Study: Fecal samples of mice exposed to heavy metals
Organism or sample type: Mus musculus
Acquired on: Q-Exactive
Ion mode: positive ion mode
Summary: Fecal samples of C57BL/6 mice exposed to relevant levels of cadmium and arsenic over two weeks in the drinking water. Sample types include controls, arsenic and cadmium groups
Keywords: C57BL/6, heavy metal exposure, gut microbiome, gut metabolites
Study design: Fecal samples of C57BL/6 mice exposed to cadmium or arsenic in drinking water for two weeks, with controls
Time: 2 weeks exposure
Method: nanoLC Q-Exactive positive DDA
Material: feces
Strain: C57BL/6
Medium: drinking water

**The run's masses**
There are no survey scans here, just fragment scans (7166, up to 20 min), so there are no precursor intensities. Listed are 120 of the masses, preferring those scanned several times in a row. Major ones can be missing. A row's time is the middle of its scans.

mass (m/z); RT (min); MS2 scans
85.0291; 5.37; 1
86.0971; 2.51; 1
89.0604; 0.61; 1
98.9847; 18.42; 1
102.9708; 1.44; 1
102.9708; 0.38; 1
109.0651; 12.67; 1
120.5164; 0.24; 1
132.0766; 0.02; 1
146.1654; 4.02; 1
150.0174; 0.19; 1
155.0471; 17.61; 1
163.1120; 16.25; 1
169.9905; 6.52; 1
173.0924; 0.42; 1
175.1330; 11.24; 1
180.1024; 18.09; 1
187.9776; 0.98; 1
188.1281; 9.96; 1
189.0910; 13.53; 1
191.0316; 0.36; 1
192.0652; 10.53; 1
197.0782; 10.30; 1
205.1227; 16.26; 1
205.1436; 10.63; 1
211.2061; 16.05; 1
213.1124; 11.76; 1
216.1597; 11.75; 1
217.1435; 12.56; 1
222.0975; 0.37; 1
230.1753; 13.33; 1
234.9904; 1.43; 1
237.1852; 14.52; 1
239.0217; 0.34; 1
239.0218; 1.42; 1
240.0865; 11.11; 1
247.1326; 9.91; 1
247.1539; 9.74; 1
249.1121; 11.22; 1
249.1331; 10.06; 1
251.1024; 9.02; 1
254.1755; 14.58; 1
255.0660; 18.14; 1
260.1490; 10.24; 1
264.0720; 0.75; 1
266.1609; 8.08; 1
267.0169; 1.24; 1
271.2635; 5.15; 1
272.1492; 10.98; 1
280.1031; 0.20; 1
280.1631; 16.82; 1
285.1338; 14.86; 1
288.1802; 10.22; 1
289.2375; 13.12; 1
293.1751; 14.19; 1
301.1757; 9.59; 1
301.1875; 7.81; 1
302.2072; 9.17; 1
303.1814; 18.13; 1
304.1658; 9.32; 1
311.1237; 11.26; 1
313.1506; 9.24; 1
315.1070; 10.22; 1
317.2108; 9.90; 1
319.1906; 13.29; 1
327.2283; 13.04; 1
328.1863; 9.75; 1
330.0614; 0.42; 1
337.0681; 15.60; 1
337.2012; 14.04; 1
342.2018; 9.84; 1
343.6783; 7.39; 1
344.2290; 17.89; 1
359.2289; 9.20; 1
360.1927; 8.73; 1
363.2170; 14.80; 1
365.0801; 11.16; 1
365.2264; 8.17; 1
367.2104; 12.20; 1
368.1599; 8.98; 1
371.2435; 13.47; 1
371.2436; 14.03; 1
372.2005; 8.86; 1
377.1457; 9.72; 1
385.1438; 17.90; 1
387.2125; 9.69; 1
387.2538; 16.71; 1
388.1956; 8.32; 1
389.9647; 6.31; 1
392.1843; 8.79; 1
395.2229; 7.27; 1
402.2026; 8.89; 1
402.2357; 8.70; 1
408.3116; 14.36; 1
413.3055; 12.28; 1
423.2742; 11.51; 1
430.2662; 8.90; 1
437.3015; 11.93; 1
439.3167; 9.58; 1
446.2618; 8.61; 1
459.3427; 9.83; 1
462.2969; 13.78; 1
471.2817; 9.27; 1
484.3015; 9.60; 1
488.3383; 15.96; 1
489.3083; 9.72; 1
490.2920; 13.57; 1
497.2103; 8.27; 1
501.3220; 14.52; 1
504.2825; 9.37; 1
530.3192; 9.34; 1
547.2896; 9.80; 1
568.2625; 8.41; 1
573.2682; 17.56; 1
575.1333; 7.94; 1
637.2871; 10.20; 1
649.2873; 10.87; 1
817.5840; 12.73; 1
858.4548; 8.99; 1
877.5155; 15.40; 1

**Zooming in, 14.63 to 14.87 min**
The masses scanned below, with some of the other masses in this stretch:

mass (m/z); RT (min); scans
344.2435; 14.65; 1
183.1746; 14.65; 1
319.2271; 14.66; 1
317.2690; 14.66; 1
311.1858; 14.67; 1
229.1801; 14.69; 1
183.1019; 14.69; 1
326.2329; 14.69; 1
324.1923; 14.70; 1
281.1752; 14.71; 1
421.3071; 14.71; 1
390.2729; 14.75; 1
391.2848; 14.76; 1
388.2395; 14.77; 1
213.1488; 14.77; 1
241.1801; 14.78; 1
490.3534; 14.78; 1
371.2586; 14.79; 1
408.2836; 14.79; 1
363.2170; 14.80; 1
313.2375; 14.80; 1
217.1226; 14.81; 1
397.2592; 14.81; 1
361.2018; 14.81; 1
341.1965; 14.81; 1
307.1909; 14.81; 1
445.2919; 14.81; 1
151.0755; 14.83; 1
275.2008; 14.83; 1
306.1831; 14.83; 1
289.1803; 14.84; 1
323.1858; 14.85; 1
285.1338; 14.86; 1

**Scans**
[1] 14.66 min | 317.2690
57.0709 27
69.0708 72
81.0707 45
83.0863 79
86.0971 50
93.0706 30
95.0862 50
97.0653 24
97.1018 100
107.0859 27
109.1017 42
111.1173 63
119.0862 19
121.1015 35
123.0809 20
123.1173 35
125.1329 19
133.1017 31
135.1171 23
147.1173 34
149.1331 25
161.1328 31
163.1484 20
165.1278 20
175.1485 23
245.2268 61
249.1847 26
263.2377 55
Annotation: Mass differences fit 3 H2O to 263.2377. Low-mass fragments fit 125.1329 C9H17+, 111.1173 C8H15+, 109.1017 C8H13+, 107.0859 C8H11+, 97.1018 C7H13+, 97.0653 C6H9O+, 95.0862 C7H11+, 93.0706 C7H9+, 86.0971 C5H12N+, 83.0863 C6H11+, 81.0707 C6H9+, 69.0708 C5H9+, 57.0709 C4H9+.

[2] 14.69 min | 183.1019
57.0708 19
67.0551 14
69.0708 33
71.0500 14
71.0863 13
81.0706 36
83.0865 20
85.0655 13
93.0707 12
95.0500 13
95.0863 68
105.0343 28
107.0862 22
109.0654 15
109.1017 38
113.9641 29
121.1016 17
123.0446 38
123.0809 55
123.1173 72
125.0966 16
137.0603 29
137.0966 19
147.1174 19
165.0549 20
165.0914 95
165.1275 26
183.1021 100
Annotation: Likely formula C10H14O3 ([M+H]+, ion C10H15O3+). A better scan would help confirm this. Estimated probability 0.91.
Peaks: 57.0708 C4H9+ (loss of C6H6O3) | 67.0551 C5H7+ (loss of C5H8O3) | 69.0708 C5H9+ (loss of C5H6O3) | 71.0500 C4H7O+ (loss of C6H8O2) | 71.0863 C5H11+ (loss of C5H4O3) | 81.0706 C6H9+ (loss of C4H6O3) | 83.0865 C6H11+ (loss of C4H4O3) | 85.0655 C5H9O+ (loss of C5H6O2) | 93.0707 C7H9+ (loss of C3H6O3) | 95.0500 C6H7O+ (loss of C4H8O2) | 95.0863 C7H11+ (loss of C3H4O3) | 105.0343 C7H5O+ | 107.0862 C8H11+ (loss of C2H4O3) | 109.0654 C7H9O+ (loss of C3H6O2) | 109.1017 C8H13+ (loss of C2H2O3) | 121.1016 C9H13+ (loss of CH2O3) | 123.0446 C7H7O2+ (loss of C3H8O) | 123.0809 C8H11O+ (loss of C2H4O2) | 125.0966 C8H13O+ (loss of C2H2O2) | 137.0603 C8H9O2+ (loss of C2H6O) | 137.0966 C9H13O+ (loss of CH2O2) | 165.0914 C10H13O2+ (loss of H2O) | 183.1021 C10H15O3+ precursor

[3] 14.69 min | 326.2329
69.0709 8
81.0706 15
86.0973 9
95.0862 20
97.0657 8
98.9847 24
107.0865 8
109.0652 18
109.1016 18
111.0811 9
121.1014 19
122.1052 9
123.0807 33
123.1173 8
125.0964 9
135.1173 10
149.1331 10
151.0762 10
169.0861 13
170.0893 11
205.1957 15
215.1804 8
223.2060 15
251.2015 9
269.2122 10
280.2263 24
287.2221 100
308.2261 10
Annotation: Composition C18H32NO4+; not identified further. Estimated probability 0.96.
Peaks: 69.0709 C5H9+ | 81.0706 C6H9+ | 86.0973 C5H12N+ | 95.0862 C7H11+ | 97.0657 C6H9O+ | 107.0865 C8H11+ | 109.0652 C7H9O+ | 109.1016 C8H13+ | 111.0811 C7H11O+ | 121.1014 C9H13+ | 123.0807 C8H11O+ | 123.1173 C9H15+ | 125.0964 C8H13O+ | 135.1173 C10H15+ (loss of C8H17NO4) | 149.1331 C11H17+ (loss of C7H15NO4) | 151.0762 C9H11O2+ (loss of C9H21NO2) | 169.0861 C9H13O3+ (loss of C9H19NO) | 205.1957 C15H25+ (loss of C3H7NO4) | 215.1804 C16H23+ | 223.2060 C15H27O+ (loss of C3H5NO3) | 251.2015 C16H27O2+ (loss of C2H5NO2) | 269.2122 C16H29O3+ (loss of C2H3NO) | 287.2221 C16H31O4+ (loss of C2HN)

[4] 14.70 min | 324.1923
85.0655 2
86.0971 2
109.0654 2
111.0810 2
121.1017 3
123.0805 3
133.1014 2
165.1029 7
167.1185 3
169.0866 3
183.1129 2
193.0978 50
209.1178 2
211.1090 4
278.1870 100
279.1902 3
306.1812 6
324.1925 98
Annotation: Likely formula C16H25N3O4 ([M+H]+, ion C16H26N3O4+). Estimated probability 0.98. Class: Carboxylic acids and derivatives.
Peaks: 165.1029 C9H13N2O+ (loss of C7H13NO3) | 193.0978 C10H13N2O2+ (loss of C6H13NO2) | 278.1870 C15H24N3O2+ (loss of CH2O2) | 306.1812 C16H24N3O3+ (loss of H2O) | 324.1925 C16H26N3O4+ precursor

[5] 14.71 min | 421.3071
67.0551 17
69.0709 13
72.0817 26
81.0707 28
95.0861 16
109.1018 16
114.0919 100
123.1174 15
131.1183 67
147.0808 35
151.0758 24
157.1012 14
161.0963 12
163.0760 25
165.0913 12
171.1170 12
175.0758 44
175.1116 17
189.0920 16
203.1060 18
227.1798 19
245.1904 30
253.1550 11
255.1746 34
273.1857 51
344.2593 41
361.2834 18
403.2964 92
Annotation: Likely formula C24H40N2O4 ([M+H]+, ion C24H41N2O4+). Estimated probability 0.82.
Peaks: 67.0551 C5H7+ | 69.0709 C5H9+ | 72.0817 C4H10N+ | 81.0707 C6H9+ | 95.0861 C7H11+ | 109.1018 C8H13+ | 114.0919 C6H12NO+ | 123.1174 C9H15+ | 131.1183 C6H15N2O+ | 147.0808 C10H11O+ | 151.0758 C9H11O2+ | 157.1012 C12H13+ | 161.0963 C11H13O+ | 163.0760 C10H11O2+ | 165.0913 C10H13O2+ | 171.1170 C13H15+ | 175.0758 C11H11O2+ | 175.1116 C12H15O+ | 189.0920 C12H13O2+ | 227.1798 C17H23+ (loss of C7H18N2O4) | 245.1904 C17H25O+ (loss of C7H16N2O3) | 253.1550 C13H21N2O3+ (loss of C11H20O) | 273.1857 C18H25O2+ (loss of C6H16N2O2) | 344.2593 C22H34NO2+ (loss of C2H7NO2) | 403.2964 C24H39N2O3+ (loss of H2O)

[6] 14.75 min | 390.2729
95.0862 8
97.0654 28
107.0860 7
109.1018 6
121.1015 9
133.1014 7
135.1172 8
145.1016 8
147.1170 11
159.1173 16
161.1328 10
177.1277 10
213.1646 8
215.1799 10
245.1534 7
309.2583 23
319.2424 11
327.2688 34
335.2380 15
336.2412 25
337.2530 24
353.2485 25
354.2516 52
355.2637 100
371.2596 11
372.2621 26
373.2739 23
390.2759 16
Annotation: Best ion formula, uncertain: C24H37O4+. What was isolated is the M+1 isotope of that ion.

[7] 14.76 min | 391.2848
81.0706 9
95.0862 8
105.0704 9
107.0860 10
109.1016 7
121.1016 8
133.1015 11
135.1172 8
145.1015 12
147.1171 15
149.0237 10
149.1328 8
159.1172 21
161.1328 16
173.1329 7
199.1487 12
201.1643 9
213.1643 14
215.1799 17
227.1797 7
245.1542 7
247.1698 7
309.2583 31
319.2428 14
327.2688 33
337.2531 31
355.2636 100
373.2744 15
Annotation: C24H38O4, seen as [M+H]+. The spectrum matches 12-Ketolithocholic acid, CC(CCC(=O)O)C1CCC2C3CCC4CC(O)CCC4(C)C3CC(=O)C12C (MSI level 2).
Peaks: 95.0862 C7H11+ | 105.0704 C8H9+ | 107.0860 C8H11+ | 109.1016 C8H13+ | 121.1016 C9H13+ | 133.1015 C10H13+ | 135.1172 C10H15+ | 145.1015 C11H13+ | 147.1171 C11H15+ | 149.1328 C11H17+ | 159.1172 C12H15+ | 161.1328 C12H17+ | 173.1329 C13H17+ | 199.1487 C15H19+ (loss of C9H20O4) | 201.1643 C15H21+ (loss of C9H18O4) | 213.1643 C16H21+ (loss of C8H18O4) | 215.1799 C16H23+ (loss of C8H16O4) | 227.1797 C17H23+ (loss of C7H16O4) | 245.1542 C16H21O2+ (loss of C8H18O2) | 247.1698 C16H23O2+ (loss of C8H16O2) | 309.2583 C23H33+ | 319.2428 C24H31+ | 327.2688 C23H35O+ (loss of CH2O2 + H2O) | 337.2531 C24H33O+ (loss of 3 H2O) | 355.2636 C24H35O2+ (loss of 2 H2O) | 373.2744 C24H37O3+ (loss of H2O)

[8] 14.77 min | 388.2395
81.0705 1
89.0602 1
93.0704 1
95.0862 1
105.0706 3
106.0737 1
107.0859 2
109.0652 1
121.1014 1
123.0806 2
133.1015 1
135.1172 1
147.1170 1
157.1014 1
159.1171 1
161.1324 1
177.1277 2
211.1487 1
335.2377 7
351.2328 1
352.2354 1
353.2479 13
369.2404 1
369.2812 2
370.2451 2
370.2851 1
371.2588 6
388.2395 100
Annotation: Low-mass fragments fit 161.1324 C12H17+, 159.1171 C12H15+, 157.1014 C12H13+, 147.1170 C11H15+, 135.1172 C10H15+, 133.1015 C10H13+, 121.1014 C9H13+, 107.0859 C8H11+, 105.0706 C8H9+, 95.0862 C7H11+, 93.0704 C7H9+, 89.0602 C4H9O2+, 81.0705 C6H9+.

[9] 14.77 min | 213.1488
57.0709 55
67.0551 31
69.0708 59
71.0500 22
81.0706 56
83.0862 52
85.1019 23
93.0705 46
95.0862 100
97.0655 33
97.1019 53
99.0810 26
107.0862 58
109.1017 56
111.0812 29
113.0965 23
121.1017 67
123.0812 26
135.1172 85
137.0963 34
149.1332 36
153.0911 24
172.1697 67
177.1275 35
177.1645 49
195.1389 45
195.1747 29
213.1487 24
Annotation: Composition C12H21O3+; not identified further. Estimated probability 1.00.
Peaks: 57.0709 C4H9+ (loss of C8H12O3) | 67.0551 C5H7+ (loss of C7H14O3) | 69.0708 C5H9+ (loss of C7H12O3) | 71.0500 C4H7O+ (loss of C8H14O2) | 81.0706 C6H9+ (loss of C6H12O3) | 83.0862 C6H11+ (loss of C6H10O3) | 85.1019 C6H13+ (loss of C6H8O3) | 93.0705 C7H9+ (loss of C5H12O3) | 95.0862 C7H11+ (loss of C5H10O3) | 97.0655 C6H9O+ (loss of C6H12O2) | 97.1019 C7H13+ (loss of C5H8O3) | 99.0810 C6H11O+ (loss of C6H10O2) | 107.0862 C8H11+ (loss of C4H10O3) | 109.1017 C8H13+ (loss of C4H8O3) | 111.0812 C7H11O+ (loss of C5H10O2) | 113.0965 C7H13O+ (loss of C5H8O2) | 121.1017 C9H13+ (loss of C3H8O3) | 123.0812 C8H11O+ (loss of C4H10O2) | 135.1172 C10H15+ (loss of C2H6O3) | 137.0963 C9H13O+ (loss of C3H8O2) | 149.1332 C11H17+ (loss of CH2O2 + H2O) | 153.0911 C9H13O2+ (loss of C3H8O) | 177.1275 C12H17O+ (loss of 2 H2O) | 195.1389 C12H19O2+ (loss of H2O) | 213.1487 C12H21O3+ precursor

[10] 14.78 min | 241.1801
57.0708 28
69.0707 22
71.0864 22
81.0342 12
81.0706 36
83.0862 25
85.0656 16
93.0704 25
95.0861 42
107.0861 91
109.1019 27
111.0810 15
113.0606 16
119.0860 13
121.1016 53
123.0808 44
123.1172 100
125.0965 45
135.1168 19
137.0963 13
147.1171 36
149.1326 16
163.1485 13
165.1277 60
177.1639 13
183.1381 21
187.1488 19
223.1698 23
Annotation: Likely formula C14H24O3 ([M+H]+, ion C14H25O3+). Estimated probability 0.80.
Peaks: 57.0708 C4H9+ (loss of C10H16O3) | 69.0707 C5H9+ (loss of C9H16O3) | 71.0864 C5H11+ (loss of C9H14O3) | 81.0342 C5H5O+ (loss of C9H20O2) | 81.0706 C6H9+ (loss of C8H16O3) | 83.0862 C6H11+ (loss of C8H14O3) | 85.0656 C5H9O+ (loss of C9H16O2) | 93.0704 C7H9+ (loss of C7H16O3) | 95.0861 C7H11+ (loss of C7H14O3) | 107.0861 C8H11+ (loss of C6H14O3) | 109.1019 C8H13+ (loss of C6H12O3) | 111.0810 C7H11O+ (loss of C7H14O2) | 113.0606 C6H9O2+ (loss of C8H16O) | 119.0860 C9H11+ | 121.1016 C9H13+ (loss of C5H12O3) | 123.0808 C8H11O+ (loss of C6H14O2) | 123.1172 C9H15+ (loss of C5H10O3) | 125.0965 C8H13O+ (loss of C6H12O2) | 135.1168 C10H15+ (loss of C4H10O3) | 137.0963 C9H13O+ (loss of C5H12O2) | 147.1171 C11H15+ | 149.1326 C11H17+ (loss of C3H8O3) | 163.1485 C12H19+ (loss of C2H6O3) | 165.1277 C11H17O+ (loss of C3H8O2) | 177.1639 C13H21+ (loss of CH2O2 + H2O) | 183.1381 C11H19O2+ (loss of C3H6O) | 187.1488 C14H19+ (loss of 3 H2O) | 223.1698 C14H23O2+ (loss of H2O)

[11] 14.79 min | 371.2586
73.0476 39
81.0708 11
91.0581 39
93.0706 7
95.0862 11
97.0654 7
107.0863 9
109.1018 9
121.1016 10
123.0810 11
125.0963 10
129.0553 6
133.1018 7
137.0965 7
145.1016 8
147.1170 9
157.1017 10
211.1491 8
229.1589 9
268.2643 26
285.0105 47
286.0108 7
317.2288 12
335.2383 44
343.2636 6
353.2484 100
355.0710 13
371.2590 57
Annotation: Likely formula C24H38O5 ([M+H-2H2O]+, ion C24H35O3+). Estimated probability 0.74.
Peaks: 81.0708 C6H9+ | 93.0706 C7H9+ | 95.0862 C7H11+ | 97.0654 C6H9O+ | 107.0863 C8H11+ | 109.1018 C8H13+ | 121.1016 C9H13+ | 123.0810 C8H11O+ | 125.0963 C8H13O+ | 129.0553 C6H9O3+ | 133.1018 C10H13+ | 137.0965 C9H13O+ | 145.1016 C11H13+ | 147.1170 C11H15+ | 157.1017 C12H13+ | 211.1491 C16H19+ (loss of C8H16O3) | 229.1589 C16H21O+ (loss of C8H14O2) | 317.2288 C24H29+ (loss of 3 H2O) | 335.2383 C24H31O+ (loss of 2 H2O) | 343.2636 C23H35O2+ (loss of CO) | 353.2484 C24H33O2+ (loss of H2O) | 371.2590 C24H35O3+ precursor

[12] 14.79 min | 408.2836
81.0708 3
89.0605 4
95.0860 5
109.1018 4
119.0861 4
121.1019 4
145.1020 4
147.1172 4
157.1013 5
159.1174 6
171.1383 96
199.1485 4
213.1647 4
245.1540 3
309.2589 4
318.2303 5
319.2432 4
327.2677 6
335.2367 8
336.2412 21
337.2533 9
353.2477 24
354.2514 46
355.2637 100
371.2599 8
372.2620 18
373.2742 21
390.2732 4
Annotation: Best ion formula, uncertain: C24H39O5+. What was isolated is the M+1 isotope of that ion.

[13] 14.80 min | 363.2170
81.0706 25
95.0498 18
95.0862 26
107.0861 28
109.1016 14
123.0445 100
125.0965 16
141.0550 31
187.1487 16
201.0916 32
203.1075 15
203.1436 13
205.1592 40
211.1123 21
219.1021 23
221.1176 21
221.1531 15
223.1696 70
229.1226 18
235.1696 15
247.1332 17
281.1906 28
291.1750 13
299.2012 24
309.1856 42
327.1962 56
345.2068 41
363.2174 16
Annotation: Likely formula C21H30O5 ([M+H]+, ion C21H31O5+). Estimated probability 0.97.
Peaks: 81.0706 C6H9+ | 95.0498 C6H7O+ | 95.0862 C7H11+ | 107.0861 C8H11+ | 109.1016 C8H13+ | 123.0445 C7H7O2+ | 125.0965 C8H13O+ | 141.0550 C7H9O3+ | 187.1487 C14H19+ (loss of C7H12O5) | 201.0916 C13H13O2+ (loss of C8H18O3) | 203.1075 C13H15O2+ (loss of C8H16O3) | 203.1436 C14H19O+ (loss of C7H12O4) | 205.1592 C14H21O+ (loss of C7H10O4) | 219.1021 C13H15O3+ (loss of C8H16O2) | 221.1176 C13H17O3+ (loss of C8H14O2) | 223.1696 C14H23O2+ (loss of C7H8O3) | 229.1226 C15H17O2+ (loss of C6H14O3) | 235.1696 C15H23O2+ (loss of C6H8O3) | 247.1332 C15H19O3+ (loss of C6H12O2) | 281.1906 C20H25O+ | 291.1750 C21H23O+ | 299.2012 C20H27O2+ (loss of CH2O2 + H2O) | 309.1856 C21H25O2+ (loss of 3 H2O) | 327.1962 C21H27O3+ (loss of 2 H2O) | 345.2068 C21H29O4+ (loss of H2O) | 363.2174 C21H31O5+ precursor
Chance of each structure for C21H30O5 [M+H]+: Tricycloalternarene K, CC(CCCC(C)C1=CCC2(C)OC3=C(CC12)C(=O)CCC3O)C(=O)O 0.08 | CC(CCCC(C)C1=CCC2(C)OC3=C(CC12)C(=O)C(O)CC3)C(=O)O 0.04 | CC(C=O)=CCCC(C)C1=CCC(C)(O)C1CC1=C(O)CCC(O)C1=O 0.03 | none of these 0.85

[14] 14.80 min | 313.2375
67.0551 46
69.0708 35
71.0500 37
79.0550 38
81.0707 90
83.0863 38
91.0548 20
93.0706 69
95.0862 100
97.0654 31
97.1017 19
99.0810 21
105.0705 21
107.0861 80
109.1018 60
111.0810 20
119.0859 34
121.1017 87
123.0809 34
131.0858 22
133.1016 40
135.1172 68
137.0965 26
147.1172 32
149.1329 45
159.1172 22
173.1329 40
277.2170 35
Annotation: Composition C18H33O4+; not identified further. Estimated probability 1.00.
Peaks: 67.0551 C5H7+ | 69.0708 C5H9+ | 71.0500 C4H7O+ | 79.0550 C6H7+ | 81.0707 C6H9+ | 83.0863 C6H11+ | 91.0548 C7H7+ | 93.0706 C7H9+ | 95.0862 C7H11+ | 97.0654 C6H9O+ | 97.1017 C7H13+ | 99.0810 C6H11O+ | 105.0705 C8H9+ | 107.0861 C8H11+ | 109.1018 C8H13+ | 111.0810 C7H11O+ | 119.0859 C9H11+ | 121.1017 C9H13+ (loss of C9H20O4) | 123.0809 C8H11O+ (loss of C10H22O3) | 131.0858 C10H11+ | 133.1016 C10H13+ | 135.1172 C10H15+ (loss of C8H18O4) | 137.0965 C9H13O+ (loss of C9H20O3) | 147.1172 C11H15+ | 149.1329 C11H17+ (loss of C7H16O4) | 159.1172 C12H15+ | 277.2170 C18H29O2+ (loss of 2 H2O)

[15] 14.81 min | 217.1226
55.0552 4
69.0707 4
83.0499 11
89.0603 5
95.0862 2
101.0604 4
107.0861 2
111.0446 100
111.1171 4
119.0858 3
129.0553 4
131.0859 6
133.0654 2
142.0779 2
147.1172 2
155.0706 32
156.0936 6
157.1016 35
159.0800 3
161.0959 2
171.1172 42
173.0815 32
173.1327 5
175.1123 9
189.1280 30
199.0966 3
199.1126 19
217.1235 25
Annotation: Composition C14H17O2+; not identified further. Estimated probability 0.97.
Peaks: 69.0707 C5H9+ (loss of C9H8O2) | 83.0499 C5H7O+ (loss of C9H10O) | 101.0604 C5H9O2+ (loss of C9H8) | 111.0446 C6H7O2+ (loss of C8H10) | 131.0859 C10H11+ (loss of C4H6O2) | 157.1016 C12H13+ (loss of C2H4O2) | 171.1172 C13H15+ (loss of CH2O2) | 173.1327 C13H17+ (loss of CO2) | 175.1123 C12H15O+ (loss of C2H2O) | 189.1280 C13H17O+ (loss of CO) | 199.1126 C14H15O+ (loss of H2O) | 217.1235 C14H17O2+ precursor

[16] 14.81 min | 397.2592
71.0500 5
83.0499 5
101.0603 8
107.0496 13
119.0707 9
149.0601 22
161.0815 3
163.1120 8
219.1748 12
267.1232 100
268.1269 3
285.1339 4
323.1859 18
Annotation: [M+H]+ of C22H36O6, probably CC(C)(C)c1cc(CCC(=O)OCC(CO)(CO)CO)cc(C(C)(C)C)c1O. Estimated probability 0.71. Class: Fatty Acyls.
Peaks: 71.0500 C4H7O+ | 83.0499 C5H7O+ | 101.0603 C5H9O2+ | 107.0496 C7H7O+ hydroxybenzyl | 119.0707 C5H11O3+ (piece *CC(CO)(CO)CO) | 149.0601 C9H9O2+ | 163.1120 C11H15O+ | 219.1748 C15H23O+ (piece *Cc1cc(C(C)(C)C)c(O)c(C(C)(C)C)c1) | 267.1232 C14H19O5+ (loss of C8H18O) | 323.1859 C18H27O5+ (loss of C4H10O)
Chance of each structure for C22H36O6 [M+H]+: CC(C)(C)c1cc(CCC(=O)OCC(CO)(CO)CO)cc(C(C)(C)C)c1O 0.71 | CC(C)(C)c1cc(CCC(=O)C(O)C(CO)(CO)CO)cc(C(C)(C)C)c1O 0.03 | none of these 0.26

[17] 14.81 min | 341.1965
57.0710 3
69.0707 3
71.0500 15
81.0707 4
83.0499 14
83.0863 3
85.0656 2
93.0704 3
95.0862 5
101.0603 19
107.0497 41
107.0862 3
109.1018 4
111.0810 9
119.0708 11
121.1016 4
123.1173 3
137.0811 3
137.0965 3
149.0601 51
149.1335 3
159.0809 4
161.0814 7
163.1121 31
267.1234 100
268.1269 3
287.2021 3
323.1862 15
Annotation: Composition C18H29O6+; not identified further. Estimated probability 1.00.
Peaks: 71.0500 C4H7O+ | 83.0499 C5H7O+ | 95.0862 C7H11+ | 101.0603 C5H9O2+ | 107.0497 C7H7O+ | 109.1018 C8H13+ | 111.0810 C7H11O+ | 119.0708 C5H11O3+ | 149.0601 C9H9O2+ (loss of C9H20O4) | 161.0814 C7H13O4+ (loss of C11H16O2) | 163.1121 C11H15O+ (loss of C7H14O5) | 267.1234 C14H19O5+ (loss of C4H10O) | 323.1862 C18H27O5+ (loss of H2O)

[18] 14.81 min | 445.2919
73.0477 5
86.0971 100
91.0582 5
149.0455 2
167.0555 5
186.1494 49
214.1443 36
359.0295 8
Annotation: [M+H]+ of C22H40N2O7; best candidate, uncertain: Subenniatin A, CC(C)C(O)C(=O)N(C)C(C(=O)OC(C(=O)N(C)C(C(=O)O)C(C)C)C(C)C)C(C)C. Estimated probability 0.58.
Peaks: 86.0971 C5H12N+ | 167.0555 C5H11O6+ | 186.1494 C10H20NO2+ | 214.1443 C11H20NO3+
Chance of each structure for C22H40N2O7 [M+H]+: Subenniatin A, CC(C)C(O)C(=O)N(C)C(C(=O)OC(C(=O)N(C)C(C(=O)O)C(C)C)C(C)C)C(C)C 0.58 | none of these 0.42

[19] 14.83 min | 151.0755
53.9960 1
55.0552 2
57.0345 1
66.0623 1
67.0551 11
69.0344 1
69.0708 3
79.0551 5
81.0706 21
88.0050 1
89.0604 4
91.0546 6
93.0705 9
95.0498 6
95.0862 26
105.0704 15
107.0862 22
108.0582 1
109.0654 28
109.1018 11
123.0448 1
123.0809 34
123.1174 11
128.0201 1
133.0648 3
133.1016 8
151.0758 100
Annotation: Composition C9H11O2+; not identified further. Estimated probability 1.00.
Peaks: 55.0552 C4H7+ (loss of C5H4O2) | 67.0551 C5H7+ (loss of C4H4O2) | 69.0708 C5H9+ (loss of C4H2O2) | 79.0551 C6H7+ (loss of C3H4O2) | 81.0706 C6H9+ (loss of C3H2O2) | 91.0546 C7H7+ (loss of C2H4O2) | 93.0705 C7H9+ (loss of C2H2O2) | 95.0498 C6H7O+ (loss of C3H4O) | 95.0862 C7H11+ (loss of C2O2) | 105.0704 C8H9+ (loss of CH2O2) | 107.0862 C8H11+ (loss of CO2) | 109.0654 C7H9O+ (loss of C2H2O) | 123.0809 C8H11O+ (loss of CO) | 133.0648 C9H9O+ (loss of H2O) | 151.0758 C9H11O2+ precursor

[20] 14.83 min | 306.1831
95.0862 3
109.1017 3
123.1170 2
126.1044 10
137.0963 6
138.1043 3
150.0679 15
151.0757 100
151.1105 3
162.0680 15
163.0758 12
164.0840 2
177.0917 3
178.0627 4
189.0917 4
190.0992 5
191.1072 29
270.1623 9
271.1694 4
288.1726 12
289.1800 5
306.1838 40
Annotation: Mass differences fit H2O to 288.1726. Candidate ion formulas, none certain: C16H24N3O3+, score 0.62. The first would be C16H23N3O3 as [M+H]+. Assuming C16H24N3O3+: peaks explained: 288.1726 C16H22N3O2+, 270.1623 C16H20N3O+, 191.1072 C12H15O2+, 190.0992 C10H12N3O+, 178.0627 C8H8N3O2+, 163.0758 C10H11O2+, 151.0757 C9H11O2+, 137.0963 C9H13O+.

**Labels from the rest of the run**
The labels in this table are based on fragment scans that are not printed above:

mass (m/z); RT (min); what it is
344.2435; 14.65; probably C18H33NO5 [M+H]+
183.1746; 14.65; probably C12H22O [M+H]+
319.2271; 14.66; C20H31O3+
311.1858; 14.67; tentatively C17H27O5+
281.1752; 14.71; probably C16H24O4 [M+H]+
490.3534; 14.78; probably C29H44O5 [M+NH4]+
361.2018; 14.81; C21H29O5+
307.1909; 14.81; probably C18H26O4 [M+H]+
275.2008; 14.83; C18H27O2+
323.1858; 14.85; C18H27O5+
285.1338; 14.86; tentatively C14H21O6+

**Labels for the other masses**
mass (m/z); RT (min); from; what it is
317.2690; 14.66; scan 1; not assigned
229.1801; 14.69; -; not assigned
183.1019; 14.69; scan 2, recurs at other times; probably C10H14O3 [M+H]+ (perhaps background, or a peak's tail)
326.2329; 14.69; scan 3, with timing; probably [M+H-H2O]+ of the molecule that gives 344.2435 (C18H33NO5)
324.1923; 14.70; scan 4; probably C16H25N3O4 [M+H]+
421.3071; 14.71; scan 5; probably C24H40N2O4 [M+H]+
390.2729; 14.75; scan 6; perhaps an isotope peak of C24H37O4+
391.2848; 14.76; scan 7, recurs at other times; putatively 12-Ketolithocholic acid, C24H38O4 [M+H]+ (perhaps background, or a peak's tail)
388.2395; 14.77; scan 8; not assigned
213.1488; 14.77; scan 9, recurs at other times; C12H21O3+ (perhaps background, or a peak's tail)
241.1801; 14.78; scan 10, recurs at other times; probably C14H24O3 [M+H]+ (perhaps background, or a peak's tail)
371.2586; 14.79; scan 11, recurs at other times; probably C24H38O5 [M+H-2H2O]+ (perhaps background, or a peak's tail)
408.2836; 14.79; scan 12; perhaps an isotope peak of C24H39O5+
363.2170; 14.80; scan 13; probably C21H30O5 [M+H]+
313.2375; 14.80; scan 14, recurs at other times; C18H33O4+ (perhaps background, or a peak's tail)
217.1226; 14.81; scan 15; C14H17O2+
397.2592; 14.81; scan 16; likely CC(C)(C)c1cc(CCC(=O)OCC(CO)(CO)CO)cc(C(C)(C)C)c1O, C22H36O6 [M+H]+, usually a lab contaminant
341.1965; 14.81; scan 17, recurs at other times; C18H29O6+ (perhaps background, or a peak's tail)
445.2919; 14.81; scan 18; tentatively Subenniatin A, C22H40N2O7 [M+H]+
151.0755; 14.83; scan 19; C9H11O2+
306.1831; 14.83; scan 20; not assigned
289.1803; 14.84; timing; probably [M+H-H2O]+ of the molecule that gives 307.1909 (C18H26O4)

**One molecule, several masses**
- At 14.65 min, 2 masses probably come from one molecule, C18H33NO5: 344.2435 [M+H]+ and 326.2329 [M+H-H2O]+.
- At 14.81 min, 2 masses probably come from one molecule, C18H26O4: 307.1909 [M+H]+ and 289.1803 [M+H-H2O]+.